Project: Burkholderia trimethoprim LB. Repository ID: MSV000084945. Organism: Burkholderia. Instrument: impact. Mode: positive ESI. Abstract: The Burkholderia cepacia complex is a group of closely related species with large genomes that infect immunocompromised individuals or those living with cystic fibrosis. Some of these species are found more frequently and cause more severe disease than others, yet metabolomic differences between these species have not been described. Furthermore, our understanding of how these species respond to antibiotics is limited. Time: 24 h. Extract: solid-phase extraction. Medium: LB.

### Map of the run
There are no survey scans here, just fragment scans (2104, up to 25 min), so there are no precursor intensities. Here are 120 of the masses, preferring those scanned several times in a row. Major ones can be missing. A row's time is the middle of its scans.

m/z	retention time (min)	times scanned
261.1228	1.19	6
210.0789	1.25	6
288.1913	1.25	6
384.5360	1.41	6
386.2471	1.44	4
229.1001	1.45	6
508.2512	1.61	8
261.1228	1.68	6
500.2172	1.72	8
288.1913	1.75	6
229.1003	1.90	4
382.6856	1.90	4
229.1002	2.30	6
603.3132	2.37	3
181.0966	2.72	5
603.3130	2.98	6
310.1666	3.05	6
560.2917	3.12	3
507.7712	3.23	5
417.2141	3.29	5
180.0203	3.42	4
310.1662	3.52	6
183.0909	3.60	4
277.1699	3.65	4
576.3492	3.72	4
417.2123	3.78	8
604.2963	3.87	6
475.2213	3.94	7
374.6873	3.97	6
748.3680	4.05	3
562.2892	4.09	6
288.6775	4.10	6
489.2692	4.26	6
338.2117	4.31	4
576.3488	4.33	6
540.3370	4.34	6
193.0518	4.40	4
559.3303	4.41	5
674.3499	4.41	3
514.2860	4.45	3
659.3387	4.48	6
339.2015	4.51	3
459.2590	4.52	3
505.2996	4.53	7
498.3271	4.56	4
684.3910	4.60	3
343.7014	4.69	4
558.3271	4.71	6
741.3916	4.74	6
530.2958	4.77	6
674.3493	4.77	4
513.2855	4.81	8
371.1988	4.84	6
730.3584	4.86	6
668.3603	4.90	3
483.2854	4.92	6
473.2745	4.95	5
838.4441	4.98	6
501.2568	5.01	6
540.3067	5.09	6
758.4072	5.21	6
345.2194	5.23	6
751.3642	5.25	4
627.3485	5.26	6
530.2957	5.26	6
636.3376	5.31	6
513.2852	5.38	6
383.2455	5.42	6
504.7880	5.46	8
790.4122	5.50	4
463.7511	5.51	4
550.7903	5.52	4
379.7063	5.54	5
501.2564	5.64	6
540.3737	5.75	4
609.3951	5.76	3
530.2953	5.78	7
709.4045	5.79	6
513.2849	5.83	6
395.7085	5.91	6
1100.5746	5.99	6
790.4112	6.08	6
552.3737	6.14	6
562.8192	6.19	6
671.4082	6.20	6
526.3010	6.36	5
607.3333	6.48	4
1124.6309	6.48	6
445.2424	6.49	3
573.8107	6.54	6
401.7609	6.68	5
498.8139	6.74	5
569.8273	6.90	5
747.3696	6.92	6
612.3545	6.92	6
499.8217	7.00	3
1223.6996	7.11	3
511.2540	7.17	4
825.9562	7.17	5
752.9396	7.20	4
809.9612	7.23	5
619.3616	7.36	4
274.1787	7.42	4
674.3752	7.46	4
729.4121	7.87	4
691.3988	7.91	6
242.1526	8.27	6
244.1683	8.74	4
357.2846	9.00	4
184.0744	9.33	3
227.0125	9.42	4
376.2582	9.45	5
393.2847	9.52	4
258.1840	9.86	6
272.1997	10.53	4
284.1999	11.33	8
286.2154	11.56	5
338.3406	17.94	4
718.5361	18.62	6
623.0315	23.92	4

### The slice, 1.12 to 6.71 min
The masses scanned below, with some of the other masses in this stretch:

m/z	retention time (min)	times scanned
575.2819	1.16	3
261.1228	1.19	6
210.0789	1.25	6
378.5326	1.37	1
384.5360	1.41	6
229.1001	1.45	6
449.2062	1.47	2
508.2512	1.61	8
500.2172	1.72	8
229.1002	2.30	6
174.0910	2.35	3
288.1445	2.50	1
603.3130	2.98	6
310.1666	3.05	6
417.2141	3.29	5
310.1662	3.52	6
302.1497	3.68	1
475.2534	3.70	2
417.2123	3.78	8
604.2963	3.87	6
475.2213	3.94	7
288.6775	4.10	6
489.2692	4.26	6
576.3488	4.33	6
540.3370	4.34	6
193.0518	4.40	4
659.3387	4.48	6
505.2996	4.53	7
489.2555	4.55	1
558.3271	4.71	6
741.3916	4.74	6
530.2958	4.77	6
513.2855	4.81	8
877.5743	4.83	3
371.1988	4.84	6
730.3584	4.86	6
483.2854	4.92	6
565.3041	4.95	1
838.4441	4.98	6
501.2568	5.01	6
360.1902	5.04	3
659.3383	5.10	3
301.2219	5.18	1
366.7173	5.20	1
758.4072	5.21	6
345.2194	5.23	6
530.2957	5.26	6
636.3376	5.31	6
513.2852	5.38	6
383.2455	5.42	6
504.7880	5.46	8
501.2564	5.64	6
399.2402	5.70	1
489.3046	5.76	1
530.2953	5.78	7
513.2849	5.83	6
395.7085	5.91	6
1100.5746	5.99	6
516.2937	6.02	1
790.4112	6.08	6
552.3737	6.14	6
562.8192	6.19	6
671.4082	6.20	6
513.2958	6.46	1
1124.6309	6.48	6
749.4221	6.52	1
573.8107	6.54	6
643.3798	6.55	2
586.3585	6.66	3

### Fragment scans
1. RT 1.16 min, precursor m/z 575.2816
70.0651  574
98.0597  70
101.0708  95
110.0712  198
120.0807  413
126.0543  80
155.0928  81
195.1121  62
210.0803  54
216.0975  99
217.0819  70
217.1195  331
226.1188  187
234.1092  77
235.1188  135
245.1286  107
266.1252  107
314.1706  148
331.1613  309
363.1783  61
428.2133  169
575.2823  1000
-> [M+H]+ of C27H38N6O8; probably NC(=O)CCC(NC(=O)C1CCCN1C(=O)C1CCCN1C(=O)C(N)Cc1ccccc1)C(=O)NC(CO)C(=O)O or a near isomer. Confidence 0.76. Class: Polypeptides.
Assigned peaks:
575.2823 = C27H39N6O8+ precursor
428.2133 = C18H30N5O7+
363.1783 = C20H27O6+
314.1706 = C14H24N3O5+
266.1252 = C13H18N2O4+•
245.1286 = C14H17N2O2+
235.1188 = C11H15N4O2+
226.1188 = C10H16N3O3+
217.1195 = C10H13N6+
216.0975 = C8H14N3O4+
195.1121 = C10H15N2O2+
155.0928 = C6H11N4O+
126.0543 = C6H8NO2+
120.0807 = C8H10N+
110.0712 = C5H8N3+
101.0708 = C4H9N2O+
98.0597 = C5H8NO+
70.0651 = C4H8N+

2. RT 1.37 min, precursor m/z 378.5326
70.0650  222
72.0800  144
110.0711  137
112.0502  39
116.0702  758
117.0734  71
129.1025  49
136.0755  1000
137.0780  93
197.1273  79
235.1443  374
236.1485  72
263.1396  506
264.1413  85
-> Small ions: 136.0755 C8H10NO+, 116.0702 C5H10NO2+, 110.0711 C5H8N3+, 72.0800 C4H10N+, 70.0650 C4H8N+. Possible markers: 136.0755 (tyrosine immonium), 70.0650 (proline immonium).

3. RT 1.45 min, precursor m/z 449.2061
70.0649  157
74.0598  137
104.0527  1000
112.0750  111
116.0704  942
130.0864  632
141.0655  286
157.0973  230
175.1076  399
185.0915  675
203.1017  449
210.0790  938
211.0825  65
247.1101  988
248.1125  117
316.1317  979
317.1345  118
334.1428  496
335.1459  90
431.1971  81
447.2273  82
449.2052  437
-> [M+H]+ of C18H32N4O7S; a weak lead is CSCCC(NC(=O)C(NC(=O)C(N)C(C)O)C(C)O)C(=O)N1CCCC1C(=O)O or something close to it. Confidence 0.53.
Assigned peaks:
449.2052 = C18H33N4O7S+ precursor
334.1428 = C13H24N3O5S+
316.1317 = C13H22N3O4S+
247.1101 = C10H19N2O3S+
210.0790 = C7H16NO4S+
203.1017 = C8H15N2O4+
185.0915 = C8H13N2O3+
175.1076 = C7H15N2O3+
157.0973 = C7H13N2O2+
141.0655 = C6H9N2O2+
130.0864 = C6H12NO2+
116.0704 = C5H10NO2+
112.0750 = C6H10NO+
104.0527 = C4H10NS+
74.0598 = C3H8NO+
70.0649 = C4H8N+

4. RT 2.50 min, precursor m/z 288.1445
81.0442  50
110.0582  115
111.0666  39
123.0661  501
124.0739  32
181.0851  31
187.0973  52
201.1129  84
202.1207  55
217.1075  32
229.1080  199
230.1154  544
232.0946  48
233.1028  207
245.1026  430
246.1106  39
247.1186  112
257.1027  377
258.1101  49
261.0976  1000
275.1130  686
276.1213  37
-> Mass differences fit CH5N to 257.1027. Small ions: 123.0661 C5H7N4+, 81.0442 C4H5N2+.

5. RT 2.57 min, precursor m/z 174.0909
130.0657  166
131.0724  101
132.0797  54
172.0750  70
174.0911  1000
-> C11H12NO+; most likely C11H11NO as [M+H]+. No structure assigned. Confidence 0.83.
Assigned peaks:
174.0911 = C11H12NO+ precursor
132.0797 = C9H10N+
131.0724 = C9H9N+•
130.0657 = C9H8N+

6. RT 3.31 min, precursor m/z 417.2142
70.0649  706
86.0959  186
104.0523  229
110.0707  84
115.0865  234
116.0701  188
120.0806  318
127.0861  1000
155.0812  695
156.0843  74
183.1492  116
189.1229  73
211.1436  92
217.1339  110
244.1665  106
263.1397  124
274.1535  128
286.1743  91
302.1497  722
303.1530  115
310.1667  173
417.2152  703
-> Small ions: 155.0812 C7H11N2O2+, 127.0861 C6H11N2O+, 120.0806 C8H10N+, 116.0701 C5H10NO2+, 115.0865 C5H11N2O+, 110.0707 C5H8N3+, 86.0959 C5H12N+, 70.0649 C4H8N+. Possible markers: 120.0806 (phenylalanine immonium), 86.0959 (leucine or isoleucine immonium), 70.0649 (proline immonium).

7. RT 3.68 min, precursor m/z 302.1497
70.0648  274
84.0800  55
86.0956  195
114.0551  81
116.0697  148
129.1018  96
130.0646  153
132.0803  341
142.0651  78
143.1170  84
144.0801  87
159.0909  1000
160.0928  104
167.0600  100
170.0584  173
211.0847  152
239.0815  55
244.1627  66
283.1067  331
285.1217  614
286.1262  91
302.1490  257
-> Composition C16H20N3O3+; not identified further. Confidence 1.00. Class: Carboxylic acids and derivatives.
Assigned peaks:
302.1490 = C16H20N3O3+ precursor
285.1217 = C16H17N2O3+
239.0815 = C14H11N2O2+
167.0600 = C11H7N2+
159.0909 = C10H11N2+
144.0801 = C10H10N+
143.1170 = C7H15N2O+
142.0651 = C10H8N+
132.0803 = C9H10N+
130.0646 = C9H8N+
129.1018 = C6H13N2O+
116.0697 = C5H10NO2+
114.0551 = C5H8NO2+
86.0956 = C5H12N+
84.0800 = C5H10N+
70.0648 = C4H8N+

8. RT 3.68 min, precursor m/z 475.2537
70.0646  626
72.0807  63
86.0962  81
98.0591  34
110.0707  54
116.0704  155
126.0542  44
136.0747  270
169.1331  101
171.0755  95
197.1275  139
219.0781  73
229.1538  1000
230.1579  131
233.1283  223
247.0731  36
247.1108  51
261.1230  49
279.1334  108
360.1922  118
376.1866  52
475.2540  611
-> C24H35N4O6+; most likely C24H34N4O6 as [M+H]+. No structure assigned. Confidence 1.00. Class: Polypeptides.
Assigned peaks:
475.2540 = C24H35N4O6+ precursor
376.1866 = C19H26N3O5+
279.1334 = C14H19N2O4+
261.1230 = C14H17N2O3+
247.1108 = C18H15O+
233.1283 = C13H17N2O2+
229.1538 = C11H21N2O3+
197.1275 = C10H17N2O2+
171.0755 = C7H11N2O3+
169.1331 = C9H17N2O+
136.0747 = C8H10NO+
126.0542 = C6H8NO2+
116.0704 = C5H10NO2+
110.0707 = C5H8N3+
86.0962 = C5H12N+
72.0807 = C4H10N+
70.0646 = C4H8N+
Ranked candidates for C24H34N4O6 [M+H]+:
CC(C)C(N)C(=O)N1CCCC1C(=O)NC(Cc1ccc(O)cc1)C(=O)N1CCCC1C(=O)O (in silico) (0.19)
something else (0.81)

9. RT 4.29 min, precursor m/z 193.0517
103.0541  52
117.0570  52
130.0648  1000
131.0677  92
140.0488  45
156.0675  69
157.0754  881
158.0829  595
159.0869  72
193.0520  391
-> C10H10ClN2+; most likely C10H9ClN2 as [M+H]+. No structure assigned. Confidence 0.99.
Assigned peaks:
193.0520 = C10H10ClN2+ precursor
158.0829 = C10H10N2+•
157.0754 = C10H9N2+
130.0648 = C9H8N+
103.0541 = C8H7+

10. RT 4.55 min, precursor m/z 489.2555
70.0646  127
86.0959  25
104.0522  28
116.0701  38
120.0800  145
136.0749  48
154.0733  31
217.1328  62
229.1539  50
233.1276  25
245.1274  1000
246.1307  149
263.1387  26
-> Small ions: 120.0800 C8H10N+, 70.0646 C4H8N+. Candidate ion formulas, none certain: C24H38N2NaO7+, score 0.24.

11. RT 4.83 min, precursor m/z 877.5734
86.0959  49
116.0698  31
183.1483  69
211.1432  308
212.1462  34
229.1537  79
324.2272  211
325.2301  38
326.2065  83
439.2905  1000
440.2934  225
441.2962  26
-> Composition C44H77N8O10+; not identified further. Confidence 0.92.
Assigned peaks:
324.2272 = C17H30N3O3+
229.1537 = C11H21N2O3+
211.1432 = C11H19N2O2+
86.0959 = C5H12N+

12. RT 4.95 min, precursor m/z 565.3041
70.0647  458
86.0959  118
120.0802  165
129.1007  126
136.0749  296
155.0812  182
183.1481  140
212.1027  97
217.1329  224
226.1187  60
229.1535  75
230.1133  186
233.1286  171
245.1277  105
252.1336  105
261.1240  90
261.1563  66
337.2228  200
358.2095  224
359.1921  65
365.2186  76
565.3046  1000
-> Small ions: 155.0812 C7H11N2O2+, 120.0802 C8H10N+, 86.0959 C5H12N+, 70.0647 C4H8N+. Possible markers: 120.0802 (phenylalanine immonium), 86.0959 (leucine or isoleucine immonium), 70.0647 (proline immonium).

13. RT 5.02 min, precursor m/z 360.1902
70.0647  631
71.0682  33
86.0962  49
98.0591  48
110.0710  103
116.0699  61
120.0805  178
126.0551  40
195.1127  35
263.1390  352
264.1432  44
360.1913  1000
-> Composition C19H26N3O4+; not identified further. Confidence 1.00. Class: Polypeptides. Possibly formed in the source.
Assigned peaks:
360.1913 = C19H26N3O4+ precursor
263.1390 = C14H19N2O3+
195.1127 = C10H15N2O2+
126.0551 = C6H8NO2+
120.0805 = C8H10N+
116.0699 = C5H10NO2+
110.0710 = C5H8N3+
98.0591 = C5H8NO+
86.0962 = C5H12N+
70.0647 = C4H8N+

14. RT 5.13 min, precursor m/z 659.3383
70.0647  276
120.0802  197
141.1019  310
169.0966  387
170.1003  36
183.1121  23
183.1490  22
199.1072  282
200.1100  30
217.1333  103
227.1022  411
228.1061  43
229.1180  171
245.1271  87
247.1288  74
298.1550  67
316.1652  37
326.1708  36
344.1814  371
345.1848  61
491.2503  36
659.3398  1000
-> C32H47N6O9+; most likely C32H46N6O9 as [M+H]+. No structure assigned. Confidence 0.98. Class: Carboxylic acids and derivatives.
Assigned peaks:
659.3398 = C32H47N6O9+ precursor
344.1814 = C15H26N3O6+
326.1708 = C15H24N3O5+
316.1652 = C17H22N3O3+
298.1550 = C17H20N3O2+
245.1271 = C14H17N2O2+
217.1333 = C13H17N2O+
199.1072 = C9H15N2O3+
183.1121 = C9H15N2O2+
169.0966 = C8H13N2O2+
141.1019 = C7H13N2O+
120.0802 = C8H10N+
70.0647 = C4H8N+
Ranked candidates for C32H46N6O9 [M+H]+:
CC(N)C(=O)N1CCCC1C(=O)NC(Cc1ccccc1)C(=O)N1CCCC1C(=O)NC(CCC(=O)O)C(=O)NC(C(=O)O)C(C)C (in silico) (0.24)
something else (0.76)

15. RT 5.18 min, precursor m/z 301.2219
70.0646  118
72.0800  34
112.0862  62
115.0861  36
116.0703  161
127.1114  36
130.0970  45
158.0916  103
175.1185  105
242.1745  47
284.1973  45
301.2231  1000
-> C14H29N4O3+; most likely C14H28N4O3 as [M+H]+. No structure assigned. Confidence 1.00. Class: Carboxylic acids and derivatives.
Assigned peaks:
301.2231 = C14H29N4O3+ precursor
242.1745 = C13H24NO3+
175.1185 = C6H15N4O2+
158.0916 = C6H12N3O2+
130.0970 = C5H12N3O+
127.1114 = C8H15O+
116.0703 = C5H10NO2+
115.0861 = C5H11N2O+
112.0862 = C5H10N3+
72.0800 = C4H10N+
70.0646 = C4H8N+
Ranked candidates for C14H28N4O3 [M+H]+:
5-(diaminomethylideneamino)-2-(octanoylamino)pentanoic acid, CCCCCCCC(=O)NC(CCCNC(=N)N)C(=O)O (in silico) (0.15)
something else (0.85)

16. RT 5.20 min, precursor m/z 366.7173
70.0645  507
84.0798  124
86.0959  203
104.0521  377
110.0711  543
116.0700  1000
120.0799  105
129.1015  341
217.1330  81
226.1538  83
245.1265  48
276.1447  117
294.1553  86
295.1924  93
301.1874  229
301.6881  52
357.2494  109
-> Small ions: 120.0799 C8H10N+, 116.0700 C5H10NO2+, 110.0711 C5H8N3+, 86.0959 C5H12N+, 84.0798 C5H10N+, 70.0645 C4H8N+. Possible markers: 110.0711 (histidine immonium), 86.0959 (leucine or isoleucine immonium), 70.0645 (proline immonium).

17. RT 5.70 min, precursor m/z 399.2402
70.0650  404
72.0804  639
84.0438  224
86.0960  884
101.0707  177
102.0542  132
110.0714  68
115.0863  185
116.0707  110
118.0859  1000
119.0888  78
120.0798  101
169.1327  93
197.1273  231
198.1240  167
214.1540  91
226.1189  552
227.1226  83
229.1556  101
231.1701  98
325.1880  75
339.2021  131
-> Small ions: 120.0798 C8H10N+, 118.0859 C5H12NO2+, 116.0707 C5H10NO2+, 115.0863 C5H11N2O+, 102.0542 C4H8NO2+, 101.0707 C4H9N2O+, 86.0960 C5H12N+, 84.0438 C4H6NO+, 72.0804 C4H10N+, 70.0650 C4H8N+. Possible markers: 86.0960 (leucine or isoleucine immonium), 84.0438 (glutamate or glutamine fragment), 70.0650 (proline immonium).

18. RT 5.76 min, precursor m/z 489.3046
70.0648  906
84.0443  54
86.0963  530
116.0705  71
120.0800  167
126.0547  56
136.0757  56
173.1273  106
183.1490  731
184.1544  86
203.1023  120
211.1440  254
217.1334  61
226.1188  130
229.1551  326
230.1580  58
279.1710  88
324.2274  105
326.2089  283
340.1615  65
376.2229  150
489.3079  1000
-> C26H41N4O5+; most likely C26H40N4O5 as [M+H]+. No structure assigned. Confidence 0.94. Class: Polypeptides.
Assigned peaks:
489.3079 = C26H41N4O5+ precursor
376.2229 = C20H30N3O4+
324.2274 = C17H30N3O3+
226.1188 = C10H16N3O3+
217.1334 = C13H17N2O+
211.1440 = C11H19N2O2+
203.1023 = C8H15N2O4+
173.1273 = C8H17N2O2+
136.0757 = C8H10NO+
126.0547 = C6H8NO2+
120.0800 = C8H10N+
116.0705 = C5H10NO2+
86.0963 = C5H12N+
84.0443 = C4H6NO+
70.0648 = C4H8N+
Ranked candidates for C26H40N4O5 [M+H]+:
CCC(C)C(NC(=O)C(NC(=O)C1CCCN1C(=O)C(N)Cc1ccccc1)C(C)CC)C(=O)O (in silico) (0.08)
CCC(C)C(NC(=O)C1CCCN1C(=O)C(N)Cc1ccccc1)C(=O)NC(CC(C)C)C(=O)O (in silico) (0.04)
CCC(C)C(NC(=O)C(CC(C)C)NC(=O)C1CCCN1C(=O)C(N)Cc1ccccc1)C(=O)O (in silico) (0.03)
something else (0.85)

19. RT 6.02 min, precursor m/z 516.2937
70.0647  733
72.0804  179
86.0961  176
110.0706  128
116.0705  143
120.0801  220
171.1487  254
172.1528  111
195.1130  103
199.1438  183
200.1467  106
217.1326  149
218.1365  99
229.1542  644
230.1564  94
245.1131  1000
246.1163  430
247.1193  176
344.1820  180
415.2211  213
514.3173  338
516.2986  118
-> Small ions: 171.1487 C9H19N2O+, 120.0801 C8H10N+, 116.0705 C5H10NO2+, 110.0706 C5H8N3+, 86.0961 C5H12N+, 72.0804 C4H10N+, 70.0647 C4H8N+. Possible markers: 120.0801 (phenylalanine immonium), 86.0961 (leucine or isoleucine immonium), 70.0647 (proline immonium).

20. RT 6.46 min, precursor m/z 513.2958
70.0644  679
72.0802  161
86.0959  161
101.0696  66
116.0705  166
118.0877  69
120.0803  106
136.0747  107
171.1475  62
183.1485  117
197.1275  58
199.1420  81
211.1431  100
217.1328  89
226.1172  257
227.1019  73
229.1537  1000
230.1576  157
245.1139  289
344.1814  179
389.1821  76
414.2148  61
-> Small ions: 120.0803 C8H10N+, 116.0705 C5H10NO2+, 86.0959 C5H12N+, 72.0802 C4H10N+, 70.0644 C4H8N+. Possible markers: 86.0959 (leucine or isoleucine immonium), 70.0644 (proline immonium).

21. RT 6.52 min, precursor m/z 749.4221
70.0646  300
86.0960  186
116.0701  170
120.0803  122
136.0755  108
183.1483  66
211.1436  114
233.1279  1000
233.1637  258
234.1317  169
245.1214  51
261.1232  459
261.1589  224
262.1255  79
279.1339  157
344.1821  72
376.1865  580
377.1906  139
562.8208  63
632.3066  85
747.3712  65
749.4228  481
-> C40H57N6O8+; most likely C40H56N6O8 as [M+H]+. No structure assigned. Confidence 0.95. Class: Polypeptides.
Assigned peaks:
749.4228 = C40H57N6O8+ precursor
632.3066 = C34H42N5O7+
376.1865 = C19H26N3O5+
261.1589 = C15H21N2O2+
261.1232 = C14H17N2O3+
233.1637 = C14H21N2O+
233.1279 = C13H17N2O2+
211.1436 = C11H19N2O2+
136.0755 = C8H10NO+
120.0803 = C8H10N+
116.0701 = C5H10NO2+
86.0960 = C5H12N+
70.0646 = C4H8N+

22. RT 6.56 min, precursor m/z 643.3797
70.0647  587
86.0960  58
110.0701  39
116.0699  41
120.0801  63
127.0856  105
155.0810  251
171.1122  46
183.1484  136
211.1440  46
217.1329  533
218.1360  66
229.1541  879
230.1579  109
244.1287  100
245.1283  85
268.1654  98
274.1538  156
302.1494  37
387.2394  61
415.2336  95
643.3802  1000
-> C33H51N6O7+; most likely C33H50N6O7 as [M+H]+. No structure assigned. Confidence 0.97.
Assigned peaks:
643.3802 = C33H51N6O7+ precursor
415.2336 = C22H31N4O4+
302.1494 = C16H20N3O3+
274.1538 = C15H20N3O2+
268.1654 = C13H22N3O3+
245.1283 = C14H17N2O2+
244.1287 = C10H18N3O4+
229.1541 = C11H21N2O3+
217.1329 = C13H17N2O+
211.1440 = C11H19N2O2+
171.1122 = C8H15N2O2+
155.0810 = C7H11N2O2+
127.0856 = C6H11N2O+
120.0801 = C8H10N+
116.0699 = C5H10NO2+
110.0701 = C5H8N3+
86.0960 = C5H12N+
70.0647 = C4H8N+

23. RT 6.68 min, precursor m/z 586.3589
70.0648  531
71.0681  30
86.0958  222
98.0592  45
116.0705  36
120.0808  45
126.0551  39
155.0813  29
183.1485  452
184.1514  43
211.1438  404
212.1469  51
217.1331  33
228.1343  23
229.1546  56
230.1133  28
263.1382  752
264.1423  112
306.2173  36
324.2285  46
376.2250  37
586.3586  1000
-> C31H48N5O6+; most likely C31H47N5O6 as [M+H]+. No structure assigned. Confidence 1.00.
Assigned peaks:
586.3586 = C31H48N5O6+ precursor
376.2250 = C25H30NO2+
306.2173 = C17H28N3O2+
263.1382 = C14H19N2O3+
229.1546 = C11H21N2O3+
217.1331 = C13H17N2O+
211.1438 = C11H19N2O2+
126.0551 = C6H8NO2+
120.0808 = C8H10N+
116.0705 = C5H10NO2+
98.0592 = C5H8NO+
86.0958 = C5H12N+
70.0648 = C4H8N+
Ranked candidates for C31H47N5O6 [M+H]+:
CC(C)CC(N)C(=O)N1CCCC1C(=O)NC(CC(C)C)C(=O)N1CCCC1C(=O)NC(Cc1ccccc1)C(=O)O (0.27)
CCC(C)C(NC(=O)C1CCCN1C(=O)C(N)CC(C)C)C(=O)N1CCCC1C(=O)NC(Cc1ccccc1)C(=O)O (in silico) (0.06)
CCC(C)C(N)C(=O)N1CCCC1C(=O)NC(CC(C)C)C(=O)N1CCCC1C(=O)NC(Cc1ccccc1)C(=O)O (in silico) (0.03)
something else (0.64)

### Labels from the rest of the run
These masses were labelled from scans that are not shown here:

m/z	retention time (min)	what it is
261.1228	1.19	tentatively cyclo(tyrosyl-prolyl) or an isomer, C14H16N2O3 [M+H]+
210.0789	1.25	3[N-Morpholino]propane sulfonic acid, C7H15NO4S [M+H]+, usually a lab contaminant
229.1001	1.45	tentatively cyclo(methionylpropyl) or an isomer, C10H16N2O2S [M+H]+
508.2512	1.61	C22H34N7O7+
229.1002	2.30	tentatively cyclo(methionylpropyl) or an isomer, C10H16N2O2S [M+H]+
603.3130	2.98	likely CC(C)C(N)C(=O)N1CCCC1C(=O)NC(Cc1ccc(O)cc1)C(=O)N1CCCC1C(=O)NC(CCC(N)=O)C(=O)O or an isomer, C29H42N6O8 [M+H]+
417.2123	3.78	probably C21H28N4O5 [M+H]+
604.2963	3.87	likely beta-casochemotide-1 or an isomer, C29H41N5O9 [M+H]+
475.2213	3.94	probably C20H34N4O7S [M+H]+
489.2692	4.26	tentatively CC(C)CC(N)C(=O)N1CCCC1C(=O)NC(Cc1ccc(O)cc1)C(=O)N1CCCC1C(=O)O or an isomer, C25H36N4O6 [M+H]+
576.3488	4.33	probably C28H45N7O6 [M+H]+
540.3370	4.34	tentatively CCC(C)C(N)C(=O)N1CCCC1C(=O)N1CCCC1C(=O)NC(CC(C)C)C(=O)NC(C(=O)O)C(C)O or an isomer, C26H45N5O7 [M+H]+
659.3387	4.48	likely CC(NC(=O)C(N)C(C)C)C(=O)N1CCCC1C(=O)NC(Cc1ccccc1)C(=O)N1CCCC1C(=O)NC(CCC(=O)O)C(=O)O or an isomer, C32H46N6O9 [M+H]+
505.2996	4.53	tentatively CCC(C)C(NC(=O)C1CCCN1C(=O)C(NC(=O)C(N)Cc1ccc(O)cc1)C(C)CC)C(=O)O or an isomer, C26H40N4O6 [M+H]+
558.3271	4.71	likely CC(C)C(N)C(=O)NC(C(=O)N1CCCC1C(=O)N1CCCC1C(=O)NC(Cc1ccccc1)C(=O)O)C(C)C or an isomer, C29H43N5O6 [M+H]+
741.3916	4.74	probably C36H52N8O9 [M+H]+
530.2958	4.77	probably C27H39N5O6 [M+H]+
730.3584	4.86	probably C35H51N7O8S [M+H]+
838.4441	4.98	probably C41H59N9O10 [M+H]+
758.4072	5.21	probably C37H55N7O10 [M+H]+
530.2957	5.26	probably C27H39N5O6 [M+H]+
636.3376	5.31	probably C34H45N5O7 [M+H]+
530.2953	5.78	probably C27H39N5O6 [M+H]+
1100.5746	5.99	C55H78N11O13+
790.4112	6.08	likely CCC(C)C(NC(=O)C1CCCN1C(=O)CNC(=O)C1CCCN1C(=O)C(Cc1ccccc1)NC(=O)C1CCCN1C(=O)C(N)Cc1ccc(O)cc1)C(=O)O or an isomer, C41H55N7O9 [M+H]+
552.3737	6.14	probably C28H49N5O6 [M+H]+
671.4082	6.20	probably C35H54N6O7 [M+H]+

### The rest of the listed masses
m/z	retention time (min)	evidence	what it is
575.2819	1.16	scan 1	likely NC(=O)CCC(NC(=O)C1CCCN1C(=O)C1CCCN1C(=O)C(N)Cc1ccccc1)C(=O)NC(CO)C(=O)O or an isomer, C27H38N6O8 [M+H]+
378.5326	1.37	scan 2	unassigned
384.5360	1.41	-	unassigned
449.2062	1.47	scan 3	tentatively CSCCC(NC(=O)C(NC(=O)C(N)C(C)O)C(C)O)C(=O)N1CCCC1C(=O)O or an isomer, C18H32N4O7S [M+H]+
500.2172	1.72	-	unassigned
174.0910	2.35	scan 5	probably C11H11NO [M+H]+
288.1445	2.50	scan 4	unassigned
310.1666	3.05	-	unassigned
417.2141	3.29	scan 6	unassigned
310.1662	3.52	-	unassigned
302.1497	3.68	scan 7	C16H20N3O3+
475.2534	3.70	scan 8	probably C24H34N4O6 [M+H]+
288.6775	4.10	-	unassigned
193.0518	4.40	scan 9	probably C10H9ClN2 [M+H]+
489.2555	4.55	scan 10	unassigned
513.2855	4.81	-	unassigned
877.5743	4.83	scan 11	C44H77N8O10+
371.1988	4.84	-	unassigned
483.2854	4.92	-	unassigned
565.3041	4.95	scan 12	unassigned
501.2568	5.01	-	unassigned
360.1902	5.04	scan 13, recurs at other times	C19H26N3O4+ (perhaps background, or a peak's tail)
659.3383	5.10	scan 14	probably C32H46N6O9 [M+H]+
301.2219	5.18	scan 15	probably C14H28N4O3 [M+H]+
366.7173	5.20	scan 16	unassigned
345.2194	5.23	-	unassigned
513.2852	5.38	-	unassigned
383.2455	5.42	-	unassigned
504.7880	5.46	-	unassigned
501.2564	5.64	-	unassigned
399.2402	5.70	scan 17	unassigned
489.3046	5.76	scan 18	probably C26H40N4O5 [M+H]+
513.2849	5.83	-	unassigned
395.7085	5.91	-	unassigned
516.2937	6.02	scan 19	unassigned
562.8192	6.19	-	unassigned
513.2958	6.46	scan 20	unassigned
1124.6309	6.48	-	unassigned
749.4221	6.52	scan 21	probably C40H56N6O8 [M+H]+
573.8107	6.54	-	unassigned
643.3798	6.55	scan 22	probably C33H50N6O7 [M+H]+
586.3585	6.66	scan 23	probably C31H47N5O6 [M+H]+